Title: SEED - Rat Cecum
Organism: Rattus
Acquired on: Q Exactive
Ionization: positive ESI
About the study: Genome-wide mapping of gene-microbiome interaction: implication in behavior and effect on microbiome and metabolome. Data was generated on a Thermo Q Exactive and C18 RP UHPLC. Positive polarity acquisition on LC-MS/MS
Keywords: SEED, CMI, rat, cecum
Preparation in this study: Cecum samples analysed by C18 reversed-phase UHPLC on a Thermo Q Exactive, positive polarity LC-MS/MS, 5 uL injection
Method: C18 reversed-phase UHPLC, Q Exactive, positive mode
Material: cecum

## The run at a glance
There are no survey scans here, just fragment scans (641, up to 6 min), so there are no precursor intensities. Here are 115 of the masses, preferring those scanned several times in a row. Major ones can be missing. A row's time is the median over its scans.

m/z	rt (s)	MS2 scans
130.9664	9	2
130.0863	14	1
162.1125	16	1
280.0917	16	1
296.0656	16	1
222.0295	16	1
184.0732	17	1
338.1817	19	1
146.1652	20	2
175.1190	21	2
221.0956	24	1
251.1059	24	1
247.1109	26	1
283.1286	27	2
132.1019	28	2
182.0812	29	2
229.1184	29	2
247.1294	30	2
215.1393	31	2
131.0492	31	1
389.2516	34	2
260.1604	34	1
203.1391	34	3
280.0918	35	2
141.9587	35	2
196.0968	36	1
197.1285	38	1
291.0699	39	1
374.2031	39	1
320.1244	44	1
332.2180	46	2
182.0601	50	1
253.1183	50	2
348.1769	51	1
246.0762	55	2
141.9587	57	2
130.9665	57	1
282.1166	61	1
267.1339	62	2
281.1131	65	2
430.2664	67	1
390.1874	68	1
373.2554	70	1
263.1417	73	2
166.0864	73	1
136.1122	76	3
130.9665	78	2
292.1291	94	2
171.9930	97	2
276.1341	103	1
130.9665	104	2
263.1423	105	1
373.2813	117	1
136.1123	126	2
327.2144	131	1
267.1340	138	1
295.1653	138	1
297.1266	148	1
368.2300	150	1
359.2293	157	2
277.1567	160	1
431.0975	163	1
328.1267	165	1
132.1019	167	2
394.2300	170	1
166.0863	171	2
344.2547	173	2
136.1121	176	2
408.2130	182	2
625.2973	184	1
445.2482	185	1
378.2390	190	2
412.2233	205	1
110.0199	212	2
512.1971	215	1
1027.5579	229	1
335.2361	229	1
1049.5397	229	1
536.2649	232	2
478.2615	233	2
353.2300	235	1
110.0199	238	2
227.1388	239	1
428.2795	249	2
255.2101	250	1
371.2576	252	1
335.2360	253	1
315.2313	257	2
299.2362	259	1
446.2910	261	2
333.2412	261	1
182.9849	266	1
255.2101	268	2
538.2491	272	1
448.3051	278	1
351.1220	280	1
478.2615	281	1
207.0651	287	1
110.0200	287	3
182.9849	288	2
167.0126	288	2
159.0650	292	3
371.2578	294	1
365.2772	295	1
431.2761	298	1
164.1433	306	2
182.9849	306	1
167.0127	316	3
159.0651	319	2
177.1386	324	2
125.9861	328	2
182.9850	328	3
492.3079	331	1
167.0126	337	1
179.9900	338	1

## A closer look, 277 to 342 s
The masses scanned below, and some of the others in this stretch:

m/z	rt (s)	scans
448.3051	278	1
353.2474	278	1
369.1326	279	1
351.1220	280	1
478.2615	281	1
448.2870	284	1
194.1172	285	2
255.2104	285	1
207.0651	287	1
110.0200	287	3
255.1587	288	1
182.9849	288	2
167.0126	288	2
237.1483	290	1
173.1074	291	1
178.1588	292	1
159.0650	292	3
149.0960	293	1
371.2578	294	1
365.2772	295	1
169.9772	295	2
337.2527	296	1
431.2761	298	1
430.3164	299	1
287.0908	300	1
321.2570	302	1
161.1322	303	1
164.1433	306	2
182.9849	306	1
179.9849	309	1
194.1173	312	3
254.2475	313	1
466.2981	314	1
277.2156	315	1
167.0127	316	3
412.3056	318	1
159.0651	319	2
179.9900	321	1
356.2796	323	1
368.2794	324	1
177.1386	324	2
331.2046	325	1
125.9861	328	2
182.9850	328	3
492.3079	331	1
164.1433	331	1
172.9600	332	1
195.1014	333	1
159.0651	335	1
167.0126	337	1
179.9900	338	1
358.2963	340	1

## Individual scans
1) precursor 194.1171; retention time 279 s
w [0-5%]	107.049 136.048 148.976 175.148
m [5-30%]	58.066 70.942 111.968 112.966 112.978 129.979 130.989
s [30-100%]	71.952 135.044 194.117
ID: Ion C11H16NO2+, likely [M]+ of C11H16NO2; structure open.

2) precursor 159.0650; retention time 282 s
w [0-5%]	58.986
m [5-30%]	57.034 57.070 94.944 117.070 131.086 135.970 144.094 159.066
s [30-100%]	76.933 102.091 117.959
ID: Reads as inorganic or metal-containing ion. A better scan would help confirm this. Confidence 0.78.

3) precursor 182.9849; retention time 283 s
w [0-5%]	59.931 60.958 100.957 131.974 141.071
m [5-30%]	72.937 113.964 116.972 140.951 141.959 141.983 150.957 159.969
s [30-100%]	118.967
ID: Reads as inorganic or metal-containing ion. Confidence 0.80.

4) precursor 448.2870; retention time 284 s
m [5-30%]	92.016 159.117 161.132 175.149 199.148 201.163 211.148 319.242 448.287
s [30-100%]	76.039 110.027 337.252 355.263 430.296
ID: Low-mass fragments fit 161.132 C12H17+, 159.117 C12H15+, 76.039 C2H6NO2+. Formula: undetermined. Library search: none.

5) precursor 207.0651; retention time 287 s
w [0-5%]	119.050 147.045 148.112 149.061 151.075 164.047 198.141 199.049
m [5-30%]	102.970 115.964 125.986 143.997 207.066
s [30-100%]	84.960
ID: Probably not a sample metabolite as such: calcium adduct ion, CaC5H15N2O4+. Confidence 0.91.

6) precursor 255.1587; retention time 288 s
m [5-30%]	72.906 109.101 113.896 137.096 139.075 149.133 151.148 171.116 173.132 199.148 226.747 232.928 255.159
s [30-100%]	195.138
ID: Ion C14H23O4+, likely [M+H]+ of C14H22O4; structure open. Confidence 0.86.
Peak assignments:
- 109.101 C8H13+
- 137.096 C9H13O+
- 139.075 C8H11O2+
- 149.133 C11H17+
- 151.148 C11H19+
- 171.116 C13H15+
- 173.132 C13H17+
- 195.138 C12H19O2+ loss of C2H4O2
- 255.159 C14H23O4+ precursor

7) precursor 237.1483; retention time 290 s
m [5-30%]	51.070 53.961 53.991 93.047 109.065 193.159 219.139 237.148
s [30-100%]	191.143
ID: Ion C14H21O3+, likely [M+H]+ of C14H20O3; structure open. Confidence 0.92.
Peak assignments:
- 109.065 C7H9O+
- 191.143 C13H19O+ loss of CH2O2
- 193.159 C13H21O+ loss of CO2
- 237.148 C14H21O3+ precursor

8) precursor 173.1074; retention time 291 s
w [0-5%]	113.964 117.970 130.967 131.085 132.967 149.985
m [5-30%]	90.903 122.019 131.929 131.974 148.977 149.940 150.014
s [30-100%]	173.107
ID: Reads as inorganic or metal-containing ion. Confidence 0.80.

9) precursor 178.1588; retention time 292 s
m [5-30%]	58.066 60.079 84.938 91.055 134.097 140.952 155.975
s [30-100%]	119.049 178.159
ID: Tentative composition C12H20N+.

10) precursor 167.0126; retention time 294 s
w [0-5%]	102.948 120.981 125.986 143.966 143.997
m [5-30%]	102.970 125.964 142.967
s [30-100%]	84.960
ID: Reads as inorganic or metal-containing ion. Confidence 0.80.

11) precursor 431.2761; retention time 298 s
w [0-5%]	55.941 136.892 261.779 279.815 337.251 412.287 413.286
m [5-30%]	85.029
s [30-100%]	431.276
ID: Low-mass fragments fit 85.029 C4H5O2+. Ranked ion formulas (unconfirmed): C24H40NaO5+ 0.13. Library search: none.

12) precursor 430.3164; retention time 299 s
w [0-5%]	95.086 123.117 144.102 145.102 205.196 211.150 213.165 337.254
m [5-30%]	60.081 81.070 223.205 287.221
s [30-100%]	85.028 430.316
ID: acylcarnitine; CAR 16:1;O2; C23H43NO6; [M+H]+.
Peak assignments:
- 60.081 C3H10N+
- 81.070 C6H9+
- 85.028 C4H5O2+
- 95.086 C7H11+
- 144.102 C7H14NO2+
- 223.205 C15H27O+
- 287.221 C16H31O4+
- 430.316 C23H44NO6+ precursor

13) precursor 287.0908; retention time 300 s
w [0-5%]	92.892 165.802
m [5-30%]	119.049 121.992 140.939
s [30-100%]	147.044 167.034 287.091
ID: Likely Sakuranetin, COc1cc(O)c2c(c1)OC(c1ccc(O)cc1)CC2=O (C16H14O5, [M+H]+). Confidence 0.73. Likely class: Flavonoids.
Ranked candidates for C16H14O5 [M+H]+:
- Sakuranetin, COc1cc(O)c2c(c1)OC(c1ccc(O)cc1)CC2=O (73%)
- something else (27%)
Peak assignments:
- 119.049 C8H7O+
- 147.044 C9H7O2+
- 167.034 C8H7O4+
- 287.091 C16H15O5+ precursor

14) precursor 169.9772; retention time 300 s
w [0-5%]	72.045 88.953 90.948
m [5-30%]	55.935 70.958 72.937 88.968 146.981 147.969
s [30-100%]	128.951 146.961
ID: Reads as inorganic or metal-containing ion. Confidence 0.80.

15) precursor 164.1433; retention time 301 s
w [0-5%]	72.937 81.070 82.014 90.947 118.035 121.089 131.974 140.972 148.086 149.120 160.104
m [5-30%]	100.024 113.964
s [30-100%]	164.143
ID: Low-mass fragments fit 81.070 C6H9+. Formula: undetermined. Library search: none.

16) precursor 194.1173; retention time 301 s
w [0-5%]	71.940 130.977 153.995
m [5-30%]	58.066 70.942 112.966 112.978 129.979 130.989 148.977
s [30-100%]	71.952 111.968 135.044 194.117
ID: Ion C11H16NO2+, likely [M]+ of C11H16NO2; structure open.

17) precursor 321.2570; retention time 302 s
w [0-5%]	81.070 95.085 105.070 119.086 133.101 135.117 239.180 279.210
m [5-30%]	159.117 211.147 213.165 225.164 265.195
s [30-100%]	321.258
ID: Tentative composition C24H33+. Confidence 0.69.
Ranked candidates for C24H36O2 [M+H-2H2O]+:
- CC12CCC(O)CC1=CC(O)C1C2CCC2(C)C(C3=CCCC3)CCC12 (39%)
- CC12CCC(C3=CCCC3)CC1=CC(O)C1C2CCC2(C)C(O)CCC12 (8%)
- something else (53%)
Peak assignments:
- 81.070 C6H9+
- 95.085 C7H11+
- 105.070 C8H9+
- 119.086 C9H11+
- 133.101 C10H13+
- 135.117 C10H15+
- 159.117 C12H15+
- 211.147 C16H19+
- 213.165 C16H21+
- 225.164 C17H21+ loss of C7H12
- 239.180 C18H23+ loss of C6H10
- 265.195 C20H25+ loss of C4H8
- 279.210 C21H27+ loss of C3H6
- 321.258 C24H33+ precursor

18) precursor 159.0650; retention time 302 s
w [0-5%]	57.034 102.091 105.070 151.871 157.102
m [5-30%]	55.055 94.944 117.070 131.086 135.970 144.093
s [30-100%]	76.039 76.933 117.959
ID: Reads as inorganic or metal-containing ion. A better scan would help confirm this. Confidence 0.78.

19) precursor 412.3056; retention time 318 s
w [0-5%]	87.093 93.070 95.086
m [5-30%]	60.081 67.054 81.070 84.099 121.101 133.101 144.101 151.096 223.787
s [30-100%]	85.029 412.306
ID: CAR 16:2;O, C23H41NO5, [M+H]+; acylcarnitine by its class-specific fragments.
Peak assignments:
- 60.081 C3H10N+
- 67.054 C5H7+
- 81.070 C6H9+
- 85.029 C4H5O2+
- 93.070 C7H9+
- 95.086 C7H11+
- 121.101 C9H13+
- 133.101 C10H13+
- 144.101 C7H14NO2+
- 151.096 C6H15O4+
- 412.306 C23H42NO5+ precursor

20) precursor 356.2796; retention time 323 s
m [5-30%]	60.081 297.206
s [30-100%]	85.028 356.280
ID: Lipid: CAR 13:1 (C20H37NO4, [M+H]+).
Peak assignments:
- 60.081 C3H10N+
- 85.028 C4H5O2+
- 297.206 C17H29O4+ loss of C3H9N
- 356.280 C20H38NO4+ precursor

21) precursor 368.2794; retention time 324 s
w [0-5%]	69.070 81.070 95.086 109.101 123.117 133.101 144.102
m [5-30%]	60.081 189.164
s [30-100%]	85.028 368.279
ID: Ion formula C21H38NO4+; adduct and structure open. Confidence 1.00. Likely class: Fatty Acyls.
Peak assignments:
- 60.081 C3H10N+
- 81.070 C6H9+
- 85.028 C4H5O2+
- 144.102 C7H14NO2+
- 189.164 C14H21+
- 368.279 C21H38NO4+ precursor

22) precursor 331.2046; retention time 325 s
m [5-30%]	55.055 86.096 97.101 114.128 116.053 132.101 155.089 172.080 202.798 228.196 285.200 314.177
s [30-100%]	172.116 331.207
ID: Ion C16H31N2O3S+, likely [M+H]+ of C16H30N2O3S; structure open. Confidence 0.84. Likely class: Carboxylic acids and derivatives.
Peak assignments:
- 55.055 C4H7+
- 86.096 C5H12N+
- 97.101 C7H13+
- 114.128 C7H16N+
- 116.053 C5H10NS+
- 132.101 C6H14NO2+
- 155.089 C9H15S+
- 172.080 C8H14NOS+
- 172.116 C9H18NS+
- 228.196 C13H26NO2+
- 285.200 C15H29N2OS+ loss of CH2O2
- 314.177 C16H28NO3S+ loss of NH3
- 331.207 C16H31N2O3S+ precursor

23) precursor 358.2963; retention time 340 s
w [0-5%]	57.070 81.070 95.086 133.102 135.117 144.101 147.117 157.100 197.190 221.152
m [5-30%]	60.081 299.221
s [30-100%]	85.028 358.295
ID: CAR 13:0, C20H39NO4, [M+H]+; acylcarnitine by its class-specific fragments. The spectrum gives chain length, not branching or attachment site.
Peak assignments:
- 60.081 C3H10N+
- 85.028 C4H5O2+
- 299.221 C17H31O4+ loss of C3H9N
- 358.295 C20H40NO4+ precursor

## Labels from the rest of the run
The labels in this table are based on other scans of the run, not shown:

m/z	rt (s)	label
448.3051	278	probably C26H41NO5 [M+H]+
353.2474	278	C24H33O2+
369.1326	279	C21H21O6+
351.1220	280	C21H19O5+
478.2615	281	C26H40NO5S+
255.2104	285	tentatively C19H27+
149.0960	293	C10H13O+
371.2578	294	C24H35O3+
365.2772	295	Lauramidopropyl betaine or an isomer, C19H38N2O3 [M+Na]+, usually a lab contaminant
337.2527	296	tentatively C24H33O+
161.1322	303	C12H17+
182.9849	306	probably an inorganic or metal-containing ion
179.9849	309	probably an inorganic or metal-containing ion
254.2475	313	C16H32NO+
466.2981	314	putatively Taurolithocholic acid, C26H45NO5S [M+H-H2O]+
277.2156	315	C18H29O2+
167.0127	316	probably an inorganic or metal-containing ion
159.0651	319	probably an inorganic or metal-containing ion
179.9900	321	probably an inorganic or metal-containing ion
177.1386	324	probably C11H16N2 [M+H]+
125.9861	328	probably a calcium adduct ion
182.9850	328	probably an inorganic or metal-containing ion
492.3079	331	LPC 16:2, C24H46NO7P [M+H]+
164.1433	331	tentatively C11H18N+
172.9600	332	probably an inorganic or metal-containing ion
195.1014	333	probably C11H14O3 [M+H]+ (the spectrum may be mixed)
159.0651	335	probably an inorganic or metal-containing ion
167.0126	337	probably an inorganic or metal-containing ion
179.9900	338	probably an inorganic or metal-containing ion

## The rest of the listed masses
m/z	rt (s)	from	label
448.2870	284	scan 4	unlabelled
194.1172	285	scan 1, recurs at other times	probably C11H16NO2 [M]+ (perhaps background, or a peak's tail)
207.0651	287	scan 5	probably a calcium adduct ion
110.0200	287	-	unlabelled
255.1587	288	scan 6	probably C14H22O4 [M+H]+
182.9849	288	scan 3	probably an inorganic or metal-containing ion
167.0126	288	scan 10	probably an inorganic or metal-containing ion
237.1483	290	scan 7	probably C14H20O3 [M+H]+
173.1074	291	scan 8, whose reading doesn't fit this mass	unlabelled
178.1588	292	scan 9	tentatively C12H20N+
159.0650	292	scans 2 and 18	probably an inorganic or metal-containing ion
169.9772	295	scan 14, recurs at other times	probably an inorganic or metal-containing ion (perhaps background, or a peak's tail)
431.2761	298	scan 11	unlabelled
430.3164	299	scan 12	CAR 16:1;O2, C23H43NO6 [M+H]+
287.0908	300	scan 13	likely Sakuranetin, C16H14O5 [M+H]+
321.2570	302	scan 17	tentatively C24H33+
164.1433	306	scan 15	unlabelled
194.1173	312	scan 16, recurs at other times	probably C11H16NO2 [M]+ (perhaps background, or a peak's tail)
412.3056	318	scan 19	CAR 16:2;O, C23H41NO5 [M+H]+
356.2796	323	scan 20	CAR 13:1, C20H37NO4 [M+H]+
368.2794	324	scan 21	C21H38NO4+
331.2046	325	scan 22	probably C16H30N2O3S [M+H]+
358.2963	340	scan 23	CAR 13:0, C20H39NO4 [M+H]+